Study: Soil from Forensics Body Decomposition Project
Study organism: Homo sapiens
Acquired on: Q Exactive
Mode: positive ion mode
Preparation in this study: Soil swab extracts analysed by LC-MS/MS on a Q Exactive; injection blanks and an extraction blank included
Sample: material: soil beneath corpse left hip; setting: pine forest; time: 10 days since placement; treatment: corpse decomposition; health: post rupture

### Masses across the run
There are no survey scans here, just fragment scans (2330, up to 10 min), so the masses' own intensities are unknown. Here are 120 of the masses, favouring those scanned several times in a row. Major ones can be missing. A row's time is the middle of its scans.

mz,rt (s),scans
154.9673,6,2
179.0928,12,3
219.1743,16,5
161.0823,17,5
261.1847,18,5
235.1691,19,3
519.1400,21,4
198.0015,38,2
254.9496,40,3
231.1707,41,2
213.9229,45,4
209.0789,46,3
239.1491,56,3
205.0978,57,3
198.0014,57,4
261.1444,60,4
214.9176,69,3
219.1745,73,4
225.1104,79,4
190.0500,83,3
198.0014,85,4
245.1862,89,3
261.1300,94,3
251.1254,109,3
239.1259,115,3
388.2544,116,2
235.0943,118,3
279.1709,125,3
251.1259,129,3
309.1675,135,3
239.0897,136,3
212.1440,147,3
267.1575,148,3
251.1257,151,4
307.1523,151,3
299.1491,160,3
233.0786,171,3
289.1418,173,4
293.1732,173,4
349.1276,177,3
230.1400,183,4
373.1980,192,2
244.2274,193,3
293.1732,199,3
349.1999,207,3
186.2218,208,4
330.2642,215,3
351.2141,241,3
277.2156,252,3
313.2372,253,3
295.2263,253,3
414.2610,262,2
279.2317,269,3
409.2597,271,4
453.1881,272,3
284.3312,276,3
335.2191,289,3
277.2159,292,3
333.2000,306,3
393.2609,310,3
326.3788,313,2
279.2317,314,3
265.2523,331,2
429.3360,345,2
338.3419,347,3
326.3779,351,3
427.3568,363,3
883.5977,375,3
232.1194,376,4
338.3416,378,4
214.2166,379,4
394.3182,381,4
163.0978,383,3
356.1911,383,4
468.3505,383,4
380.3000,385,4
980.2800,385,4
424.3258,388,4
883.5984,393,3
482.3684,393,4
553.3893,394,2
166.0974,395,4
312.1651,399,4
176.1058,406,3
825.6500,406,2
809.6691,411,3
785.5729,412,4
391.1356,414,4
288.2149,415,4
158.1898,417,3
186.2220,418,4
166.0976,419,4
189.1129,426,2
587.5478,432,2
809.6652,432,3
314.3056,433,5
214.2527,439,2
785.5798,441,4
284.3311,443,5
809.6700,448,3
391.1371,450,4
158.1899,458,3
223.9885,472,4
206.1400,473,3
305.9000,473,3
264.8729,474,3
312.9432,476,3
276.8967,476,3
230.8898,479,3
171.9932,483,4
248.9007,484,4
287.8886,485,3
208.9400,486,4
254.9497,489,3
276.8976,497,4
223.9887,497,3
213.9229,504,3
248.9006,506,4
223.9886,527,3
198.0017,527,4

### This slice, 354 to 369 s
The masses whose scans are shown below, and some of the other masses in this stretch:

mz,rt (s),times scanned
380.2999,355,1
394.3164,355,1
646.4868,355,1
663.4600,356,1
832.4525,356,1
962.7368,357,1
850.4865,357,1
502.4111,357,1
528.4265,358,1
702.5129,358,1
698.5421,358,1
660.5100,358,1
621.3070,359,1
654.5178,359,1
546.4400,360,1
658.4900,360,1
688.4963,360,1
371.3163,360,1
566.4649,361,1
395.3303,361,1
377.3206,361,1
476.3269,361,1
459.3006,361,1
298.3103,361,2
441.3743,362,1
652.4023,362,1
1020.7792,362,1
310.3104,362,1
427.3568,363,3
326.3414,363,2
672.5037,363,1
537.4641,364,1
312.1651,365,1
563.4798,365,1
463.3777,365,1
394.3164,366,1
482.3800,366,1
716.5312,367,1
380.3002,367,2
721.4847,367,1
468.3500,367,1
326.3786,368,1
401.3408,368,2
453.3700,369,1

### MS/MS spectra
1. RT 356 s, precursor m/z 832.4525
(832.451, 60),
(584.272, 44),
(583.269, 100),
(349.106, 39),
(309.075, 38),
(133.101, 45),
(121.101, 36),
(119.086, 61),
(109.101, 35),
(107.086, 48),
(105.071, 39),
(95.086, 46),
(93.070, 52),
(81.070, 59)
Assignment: By mass alone: 133.101 C10H13+, 121.101 C9H13+, 119.086 C9H11+, 109.101 C8H13+, 107.086 C8H11+, 95.086 C7H11+, 93.070 C7H9+, 81.070 C6H9+.

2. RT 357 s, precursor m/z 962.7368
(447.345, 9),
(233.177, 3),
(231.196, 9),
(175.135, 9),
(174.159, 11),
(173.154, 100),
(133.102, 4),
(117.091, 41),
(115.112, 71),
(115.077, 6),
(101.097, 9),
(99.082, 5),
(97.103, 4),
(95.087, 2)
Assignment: Best ion formula, uncertain: C49H104NO16+. (p = 0.50).
Peaks:
  99.082 C6H11O+
  101.097 C6H13O+
  115.112 C7H15O+
  117.091 C6H13O2+
  173.154 C10H21O2+
  231.196 C13H27O3+
  447.345 C28H47O4+
Candidates for C49H100O16 [M+NH4]+, with the chance of each:
  CCCCOCC(C)OCC(C)OCC(C)OCC(C)OCC(C)OCC(C)OCC(C)OCC(C)OCC(C)OCC(C)OCC(C)OCC(C)OCC(C)OCC(C)OCC(C)O (in silico) 0.13
  none of these 0.87

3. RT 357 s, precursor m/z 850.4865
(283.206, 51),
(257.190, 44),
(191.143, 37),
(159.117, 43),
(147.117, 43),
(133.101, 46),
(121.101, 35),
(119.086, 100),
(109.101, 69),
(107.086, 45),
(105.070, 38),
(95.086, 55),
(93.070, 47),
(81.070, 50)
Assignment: By mass alone: 159.117 C12H15+, 147.117 C11H15+, 133.101 C10H13+, 121.101 C9H13+, 119.086 C9H11+, 109.101 C8H13+, 107.086 C8H11+, 105.070 C8H9+, 95.086 C7H11+, 93.070 C7H9+, 81.070 C6H9+.

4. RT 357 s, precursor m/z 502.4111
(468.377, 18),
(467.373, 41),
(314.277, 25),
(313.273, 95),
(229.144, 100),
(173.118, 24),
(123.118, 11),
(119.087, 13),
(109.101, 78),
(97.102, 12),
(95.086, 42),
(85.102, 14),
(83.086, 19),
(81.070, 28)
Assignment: Best ion formula, uncertain: C28H56NO6+.
Peaks:
  81.070 C6H9+
  83.086 C6H11+
  85.102 C6H13+
  95.086 C7H11+
  109.101 C8H13+
  173.118 C9H17O3+
  229.144 C12H21O4+
  313.273 C19H37O3+ (C9H19NO3 lost)
  467.373 C28H51O5+ (H2O + NH3 lost)

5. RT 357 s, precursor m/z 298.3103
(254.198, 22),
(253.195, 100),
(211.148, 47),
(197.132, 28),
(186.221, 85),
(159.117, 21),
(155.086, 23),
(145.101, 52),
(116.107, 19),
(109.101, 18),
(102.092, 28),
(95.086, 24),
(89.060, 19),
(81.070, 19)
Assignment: By mass alone: 95.086 C7H11+, 89.060 C4H9O2+, 81.070 C6H9+. Often a marker: 89.060 (polyethylene glycol unit); isomers are possible.

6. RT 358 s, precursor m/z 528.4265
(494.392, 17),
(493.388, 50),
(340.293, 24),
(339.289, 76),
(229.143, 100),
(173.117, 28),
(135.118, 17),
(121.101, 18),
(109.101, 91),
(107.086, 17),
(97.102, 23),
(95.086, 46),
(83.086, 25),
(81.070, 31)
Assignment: Likely formula C30H54O6 ([M+NH4]+, ion C30H58NO6+). (p = 0.96). Likely class: Glycerolipids.
Peaks:
  81.070 C6H9+
  83.086 C6H11+
  95.086 C7H11+
  97.102 C7H13+
  107.086 C8H11+
  109.101 C8H13+
  121.101 C9H13+
  173.117 C9H17O3+
  229.143 C12H21O4+
  339.289 C21H39O3+ (C9H19NO3 lost)
  493.388 C30H53O5+ (H2O + NH3 lost)

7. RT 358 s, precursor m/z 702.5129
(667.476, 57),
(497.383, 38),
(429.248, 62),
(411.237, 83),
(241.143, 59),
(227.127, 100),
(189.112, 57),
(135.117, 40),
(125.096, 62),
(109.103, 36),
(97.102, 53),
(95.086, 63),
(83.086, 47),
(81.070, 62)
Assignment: Precursor loses H2O + NH3 to 667.476. By mass alone: 135.117 C10H15+, 97.102 C7H13+, 95.086 C7H11+, 83.086 C6H11+, 81.070 C6H9+. Tentative formulas, best first: C38H72NO10+, score 0.48.

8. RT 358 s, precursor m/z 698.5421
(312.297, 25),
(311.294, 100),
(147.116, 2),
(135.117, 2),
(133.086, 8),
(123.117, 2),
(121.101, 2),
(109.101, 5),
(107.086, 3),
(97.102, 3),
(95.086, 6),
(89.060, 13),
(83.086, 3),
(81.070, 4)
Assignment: Likely CCCCCCCCCCCCCCCCCC(=O)OCCOCCOCCOCCOCCOCCOCCOCCOCCO or a close isomer (C36H72O11, [M+NH4]+). (p = 0.72). Likely class: Fatty Acyls.
Peaks:
  81.070 C6H9+
  89.060 C4H9O2+
  95.086 C7H11+
  109.101 C8H13+
  133.086 C6H13O3+
  311.294 C20H39O2+

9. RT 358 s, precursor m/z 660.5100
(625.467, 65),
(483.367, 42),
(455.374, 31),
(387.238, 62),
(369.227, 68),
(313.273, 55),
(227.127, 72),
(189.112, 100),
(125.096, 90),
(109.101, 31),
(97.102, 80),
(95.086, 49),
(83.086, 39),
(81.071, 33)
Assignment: By mass alone: 109.101 C8H13+, 97.102 C7H13+, 95.086 C7H11+, 83.086 C6H11+, 81.071 C6H9+.

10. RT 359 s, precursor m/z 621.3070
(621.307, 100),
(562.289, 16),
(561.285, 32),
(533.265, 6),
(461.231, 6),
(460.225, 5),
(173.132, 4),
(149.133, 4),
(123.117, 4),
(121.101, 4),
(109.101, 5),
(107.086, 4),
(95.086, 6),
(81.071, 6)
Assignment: Likely formula C37H40N4O5 ([M+H]+, ion C37H41N4O5+). A better scan would help confirm this. (p = 0.72).
Peaks:
  81.071 C6H9+
  95.086 C7H11+
  107.086 C8H11+
  109.101 C8H13+
  121.101 C9H13+
  123.117 C9H15+
  149.133 C11H17+
  173.132 C13H17+
  460.225 C27H30N3O4+ (C10H11NO lost)
  461.231 C29H33O5+ (C8H8N4 lost)
  533.265 C34H35N3O3+•
  561.285 C35H37N4O3+ (C2H4O2 lost)
  621.307 C37H41N4O5+ (precursor)

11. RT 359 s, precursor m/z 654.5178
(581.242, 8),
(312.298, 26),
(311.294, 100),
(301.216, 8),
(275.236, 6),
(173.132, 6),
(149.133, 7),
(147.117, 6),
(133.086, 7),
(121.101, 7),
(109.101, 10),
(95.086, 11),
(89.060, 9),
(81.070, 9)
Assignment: Likely formula C34H68O10 ([M+NH4]+, ion C34H72NO10+). (p = 0.95).
Peaks:
  81.070 C6H9+
  95.086 C7H11+
  109.101 C8H13+
  121.101 C9H13+
  147.117 C11H15+
  149.133 C11H17+
  173.132 C13H17+
  275.236 C19H31O+
  301.216 C20H29O2+
  311.294 C20H39O2+
Candidates for C34H68O10 [M+NH4]+, with the chance of each:
  CCCCCCCCCCCCCCCCCC(=O)OCCOCCOCCOCCOCCOCCOCCOCCO 0.26
  none of these 0.74

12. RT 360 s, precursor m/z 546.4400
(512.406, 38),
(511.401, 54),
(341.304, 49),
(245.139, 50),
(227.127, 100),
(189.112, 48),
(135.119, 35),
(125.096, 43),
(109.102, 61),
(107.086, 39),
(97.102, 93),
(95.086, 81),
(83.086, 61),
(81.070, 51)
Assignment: Likely formula C30H56O7 ([M+NH4]+, ion C30H60NO7+). A better scan would help confirm this. (p = 0.76).
Peaks:
  81.070 C6H9+
  83.086 C6H11+
  95.086 C7H11+
  97.102 C7H13+
  107.086 C8H11+
  109.102 C8H13+
  125.096 C8H13O+
  189.112 C9H17O4+
  227.127 C12H19O4+
  245.139 C12H21O5+
  341.304 C21H41O3+
  511.401 C30H55O6+ (H2O + NH3 lost)

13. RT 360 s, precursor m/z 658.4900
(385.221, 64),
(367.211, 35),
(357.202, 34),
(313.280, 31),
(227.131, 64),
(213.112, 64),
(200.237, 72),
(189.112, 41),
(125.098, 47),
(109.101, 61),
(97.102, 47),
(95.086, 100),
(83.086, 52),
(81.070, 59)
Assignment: Best ion formula, uncertain: C36H68NO9+. A better scan would help confirm this. (p = 0.79).
Peaks:
  81.070 C6H9+
  83.086 C6H11+
  95.086 C7H11+
  97.102 C7H13+
  109.101 C8H13+
  189.112 C9H17O4+
  200.237 C13H30N+
  213.112 C11H17O4+
  227.131 C15H17NO+•
  385.221 C20H33O7+

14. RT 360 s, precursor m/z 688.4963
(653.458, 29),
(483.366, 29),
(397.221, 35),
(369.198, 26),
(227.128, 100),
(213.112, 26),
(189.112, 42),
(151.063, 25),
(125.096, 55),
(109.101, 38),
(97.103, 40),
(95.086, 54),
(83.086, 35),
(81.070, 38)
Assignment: Best ion formula, uncertain: C37H70NO10+. A better scan would help confirm this. (p = 0.78).
Peaks:
  81.070 C6H9+
  83.086 C6H11+
  95.086 C7H11+
  109.101 C8H13+
  125.096 C8H13O+
  151.063 C8H9NO2+•
  189.112 C9H17O4+
  213.112 C11H17O4+
  227.128 C12H19O4+
  483.366 C28H51O6+

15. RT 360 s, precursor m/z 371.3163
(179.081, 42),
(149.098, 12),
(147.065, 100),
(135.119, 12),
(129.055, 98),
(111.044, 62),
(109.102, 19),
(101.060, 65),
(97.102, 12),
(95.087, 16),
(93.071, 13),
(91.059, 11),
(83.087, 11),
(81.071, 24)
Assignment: Likely formula C22H42O4 ([M+H]+, ion C22H43O4+). (p = 1.00). Likely class: Fatty Acyls.
Peaks:
  81.071 C6H9+
  97.102 C7H13+
  101.060 C5H9O2+
  109.102 C8H13+
  111.044 C6H7O2+
  129.055 C6H9O3+
  147.065 C6H11O4+

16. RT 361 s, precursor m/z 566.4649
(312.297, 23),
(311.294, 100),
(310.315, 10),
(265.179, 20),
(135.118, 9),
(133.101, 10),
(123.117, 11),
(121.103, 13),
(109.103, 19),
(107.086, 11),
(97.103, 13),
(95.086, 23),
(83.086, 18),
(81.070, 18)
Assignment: By mass alone: 133.101 C10H13+, 123.117 C9H15+, 107.086 C8H11+, 95.086 C7H11+, 83.086 C6H11+, 81.070 C6H9+.

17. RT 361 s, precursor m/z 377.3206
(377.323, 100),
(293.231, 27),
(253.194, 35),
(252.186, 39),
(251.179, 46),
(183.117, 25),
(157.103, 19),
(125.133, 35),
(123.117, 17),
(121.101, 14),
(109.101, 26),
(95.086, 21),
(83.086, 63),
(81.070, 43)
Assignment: Composition C28H41+; not identified further. (p = 0.94). Likely class: Steroids and steroid derivatives.
Peaks:
  81.070 C6H9+
  83.086 C6H11+
  95.086 C7H11+
  109.101 C8H13+
  121.101 C9H13+
  123.117 C9H15+
  125.133 C9H17+
  183.117 C14H15+ (C14H26 lost)
  251.179 C19H23+ (C9H18 lost)
  253.194 C19H25+ (C9H16 lost)
  377.323 C28H41+ (precursor)
Candidates, with the chance of each:
  CC(C)C(C)C=CC(C)C1CCC2C3=CC=C4C=CCCC4(C)C3=CCC21C as [M+H]+ 0.10
  1alpha-hydroxyvitamin D2, C=C1C(=CC=C2CCCC3(C)C2CCC3C(C)C=CC(C)C(C)C)CC(O)CC1O as [M+H-2H2O]+ 0.03
  none of these 0.87

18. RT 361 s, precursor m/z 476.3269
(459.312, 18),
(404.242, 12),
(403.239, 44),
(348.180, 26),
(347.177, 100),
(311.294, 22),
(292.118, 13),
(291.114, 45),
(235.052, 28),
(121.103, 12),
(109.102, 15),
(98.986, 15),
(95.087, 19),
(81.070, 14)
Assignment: Tentatively Elacestrant, CCNCCc1ccc(CN(CC)c2cc(OC)ccc2C2CCc3cc(O)ccc3C2)cc1 (C30H38N2O2, [M+NH4]+). A better scan would help confirm this. (p = 0.52).
Peaks:
  81.070 C6H9+
  109.102 C8H13+
  291.114 C18H15N2O2+ (C12H27N lost)
  347.177 C22H23N2O2+ (C8H19N lost)
  403.239 C26H31N2O2+ (C4H11N lost)
Candidates for C30H38N2O2 [M+NH4]+, with the chance of each:
  Elacestrant, CCNCCc1ccc(CN(CC)c2cc(OC)ccc2C2CCc3cc(O)ccc3C2)cc1 0.52
  none of these 0.48

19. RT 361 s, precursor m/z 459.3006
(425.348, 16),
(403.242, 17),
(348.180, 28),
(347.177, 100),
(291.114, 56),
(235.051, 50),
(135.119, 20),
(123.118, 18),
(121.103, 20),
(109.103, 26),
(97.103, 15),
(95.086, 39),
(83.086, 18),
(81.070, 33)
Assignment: Comes out with scan 18, and together they fit one molecule, C30H38N2O2, as [M+NH4]+ there and [M+H]+ here. [M+H]+ of C30H38N2O2; a weak lead is Elacestrant, CCNCCc1ccc(CN(CC)c2cc(OC)ccc2C2CCc3cc(O)ccc3C2)cc1 or something close to it. This ion alone may not settle the call. (p = 0.51).
Peaks:
  81.070 C6H9+
  83.086 C6H11+
  95.086 C7H11+
  291.114 C18H15N2O2+ (C12H24 lost)
  347.177 C22H23N2O2+ (C8H16 lost)

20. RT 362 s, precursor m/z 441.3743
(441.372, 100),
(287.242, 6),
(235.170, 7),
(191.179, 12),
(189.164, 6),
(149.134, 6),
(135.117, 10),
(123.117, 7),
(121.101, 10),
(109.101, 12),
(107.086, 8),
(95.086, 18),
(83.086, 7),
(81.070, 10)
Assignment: Likely formula C30H48O2 ([M+H]+, ion C30H49O2+). (p = 0.98). Likely class: Prenol lipids.
Peaks:
  81.070 C6H9+
  83.086 C6H11+
  95.086 C7H11+
  107.086 C8H11+
  109.101 C8H13+
  121.101 C9H13+
  123.117 C9H15+
  135.117 C10H15+
  189.164 C14H21+
  191.179 C14H23+
  235.170 C15H23O2+
  441.372 C30H49O2+ (precursor)
Candidates for C30H48O2 [M+H]+, with the chance of each:
  11-oxo-beta-amyrin, CC1(C)CCC2(C)CCC3(C)C(=CC(=O)C4C5(C)CCC(O)C(C)(C)C5CCC43C)C2C1 0.28
  11-oxo-alpha-amyrin, CC1CCC2(C)CCC3(C)C(=CC(=O)C4C5(C)CCC(O)C(C)(C)C5CCC43C)C2C1C 0.17
  none of these 0.55

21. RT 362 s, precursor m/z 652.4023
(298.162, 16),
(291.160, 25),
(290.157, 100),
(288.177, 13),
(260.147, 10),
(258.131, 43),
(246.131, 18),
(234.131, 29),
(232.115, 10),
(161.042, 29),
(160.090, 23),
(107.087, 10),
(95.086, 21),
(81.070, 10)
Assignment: By mass alone: 95.086 C7H11+, 81.070 C6H9+.

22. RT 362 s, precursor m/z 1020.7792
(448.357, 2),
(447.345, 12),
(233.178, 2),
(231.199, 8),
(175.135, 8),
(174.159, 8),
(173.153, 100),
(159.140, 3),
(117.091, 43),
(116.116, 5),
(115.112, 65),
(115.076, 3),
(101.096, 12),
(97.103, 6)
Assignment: Best ion formula, uncertain: C52H110NO17+. (p = 0.64).
Peaks:
  101.096 C6H13O+
  115.112 C7H15O+
  117.091 C6H13O2+
  173.153 C10H21O2+
  447.345 C28H47O4+
Candidates for C52H106O17 [M+NH4]+, with the chance of each:
  CCCCOCC(C)OCC(C)OCC(C)OCC(C)OCC(C)OCC(C)OCC(C)OCC(C)OCC(C)OCC(C)OCC(C)OCC(C)OCC(C)OCC(C)OCC(C)OCC(C)O 0.48
  none of these 0.52

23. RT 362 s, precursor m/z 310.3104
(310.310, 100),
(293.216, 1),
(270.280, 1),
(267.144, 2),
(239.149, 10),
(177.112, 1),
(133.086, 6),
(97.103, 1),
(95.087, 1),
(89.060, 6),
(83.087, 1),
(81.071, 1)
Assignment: Best ion formula, uncertain: C20H40NO+. A better scan would help confirm this.

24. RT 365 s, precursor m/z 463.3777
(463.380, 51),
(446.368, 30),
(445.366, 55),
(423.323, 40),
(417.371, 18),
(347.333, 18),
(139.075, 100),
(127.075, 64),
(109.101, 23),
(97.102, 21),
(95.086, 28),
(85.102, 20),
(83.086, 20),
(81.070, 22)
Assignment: Composition C29H51O4+; not identified further. (p = 0.99).
Peaks:
  81.070 C6H9+
  83.086 C6H11+
  85.102 C6H13+
  95.086 C7H11+
  97.102 C7H13+
  109.101 C8H13+
  127.075 C7H11O2+
  139.075 C8H11O2+
  347.333 C24H43O+ (C5H8O3 lost)
  417.371 C28H49O2+ (CH2O2 lost)
  445.366 C29H49O3+ (H2O lost)
  463.380 C29H51O4+ (precursor)

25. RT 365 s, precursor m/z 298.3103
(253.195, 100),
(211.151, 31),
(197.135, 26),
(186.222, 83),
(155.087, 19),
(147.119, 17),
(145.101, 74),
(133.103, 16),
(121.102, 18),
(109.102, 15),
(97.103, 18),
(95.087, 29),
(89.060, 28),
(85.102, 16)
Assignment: By mass alone: 89.060 C4H9O2+, 85.102 C6H13+. Often a marker: 89.060 (polyethylene glycol unit); isomers are possible.

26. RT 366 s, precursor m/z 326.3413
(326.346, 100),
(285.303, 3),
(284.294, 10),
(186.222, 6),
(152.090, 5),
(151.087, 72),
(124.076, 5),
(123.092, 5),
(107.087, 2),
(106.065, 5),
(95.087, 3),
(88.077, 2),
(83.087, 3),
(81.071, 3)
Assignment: Precursor loses C3H6 to 284.294. By mass alone: 124.076 C7H10NO+, 123.092 C7H11N2+, 106.065 C7H8N+.

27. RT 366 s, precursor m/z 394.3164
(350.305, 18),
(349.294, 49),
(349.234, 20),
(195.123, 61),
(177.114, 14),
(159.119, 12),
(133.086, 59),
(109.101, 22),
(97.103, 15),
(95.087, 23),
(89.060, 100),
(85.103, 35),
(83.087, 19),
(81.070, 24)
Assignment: Likely formula C20H40O6 ([M+NH4]+, ion C20H44NO6+). (p = 0.85). Likely class: Carboxylic acids and derivatives.
Peaks:
  81.070 C6H9+
  89.060 C4H9O2+
  109.101 C8H13+
  133.086 C6H13O3+
  177.114 C11H15NO+•
  195.123 C8H19O5+ (C12H25NO lost)
  349.294 C19H41O5+ (CH3NO lost)
Candidates for C20H40O6 [M+NH4]+, with the chance of each:
  CCCCCCCCCCCOCCOCCOCCOCCOC=O (in silico) 0.11
  CCCCCCCCC=COCCOCCOCCOCCOCCO (in silico) 0.03
  none of these 0.86

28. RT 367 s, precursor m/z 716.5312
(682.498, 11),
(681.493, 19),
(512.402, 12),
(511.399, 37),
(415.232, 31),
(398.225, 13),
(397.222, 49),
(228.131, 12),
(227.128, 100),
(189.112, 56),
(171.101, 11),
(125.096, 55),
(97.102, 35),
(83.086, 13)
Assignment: Best ion formula, uncertain: C39H74NO10+.
Peaks:
  83.086 C6H11+
  97.102 C7H13+
  125.096 C8H13O+
  171.101 C9H15O3+
  189.112 C9H17O4+
  227.128 C12H19O4+
  415.232 C21H35O8+
  511.399 C30H55O6+
  681.493 C39H69O9+ (H2O + NH3 lost)

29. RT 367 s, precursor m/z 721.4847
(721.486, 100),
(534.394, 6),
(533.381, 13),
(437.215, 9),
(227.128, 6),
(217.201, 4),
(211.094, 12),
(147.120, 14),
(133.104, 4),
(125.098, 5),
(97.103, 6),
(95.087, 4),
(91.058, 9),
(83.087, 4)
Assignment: Composition C39H70NaO10+; not identified further. This ion alone may not settle the call.

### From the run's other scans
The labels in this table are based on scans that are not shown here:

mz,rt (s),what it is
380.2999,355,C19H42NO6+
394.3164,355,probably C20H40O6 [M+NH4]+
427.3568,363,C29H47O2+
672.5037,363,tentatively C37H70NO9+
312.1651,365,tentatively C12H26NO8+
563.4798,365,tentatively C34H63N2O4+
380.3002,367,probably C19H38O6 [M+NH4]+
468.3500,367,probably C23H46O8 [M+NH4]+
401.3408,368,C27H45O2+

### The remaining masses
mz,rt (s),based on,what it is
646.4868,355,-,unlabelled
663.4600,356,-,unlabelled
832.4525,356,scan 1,unlabelled
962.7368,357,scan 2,tentatively C49H104NO16+
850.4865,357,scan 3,unlabelled
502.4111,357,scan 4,tentatively C28H56NO6+
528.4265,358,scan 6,probably C30H54O6 [M+NH4]+
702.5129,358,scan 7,unlabelled
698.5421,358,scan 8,"likely CCCCCCCCCCCCCCCCCC(=O)OCCOCCOCCOCCOCCOCCOCCOCCOCCO or an isomer, C36H72O11 [M+NH4]+, usually a lab contaminant"
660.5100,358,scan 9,unlabelled
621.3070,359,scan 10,probably C37H40N4O5 [M+H]+
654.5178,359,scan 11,probably C34H68O10 [M+NH4]+
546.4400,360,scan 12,probably C30H56O7 [M+NH4]+
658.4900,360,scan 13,tentatively C36H68NO9+
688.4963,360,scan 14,tentatively C37H70NO10+
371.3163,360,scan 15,probably C22H42O4 [M+H]+
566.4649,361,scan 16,unlabelled
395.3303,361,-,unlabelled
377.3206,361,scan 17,C28H41+
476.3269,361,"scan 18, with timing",probably [M+NH4]+ of the molecule that gives 459.3006 (tentatively Elacestrant or an isomer)
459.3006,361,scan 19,"tentatively Elacestrant or an isomer, C30H38N2O2 [M+H]+"
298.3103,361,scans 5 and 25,unlabelled
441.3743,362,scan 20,probably C30H48O2 [M+H]+
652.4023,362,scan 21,unlabelled
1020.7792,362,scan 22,tentatively C52H110NO17+
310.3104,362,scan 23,tentatively C20H40NO+
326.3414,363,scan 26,unlabelled
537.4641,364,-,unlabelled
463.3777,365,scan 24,C29H51O4+
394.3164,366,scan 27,probably C20H40O6 [M+NH4]+
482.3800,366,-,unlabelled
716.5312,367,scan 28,tentatively C39H74NO10+
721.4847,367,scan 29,probably C39H70NaO10+
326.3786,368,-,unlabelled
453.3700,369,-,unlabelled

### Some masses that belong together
- At 361 s, 2 masses probably come from one molecule, tentatively Elacestrant or an isomer (C30H38N2O2): 459.3006 [M+H]+ and 476.3269 [M+NH4]+.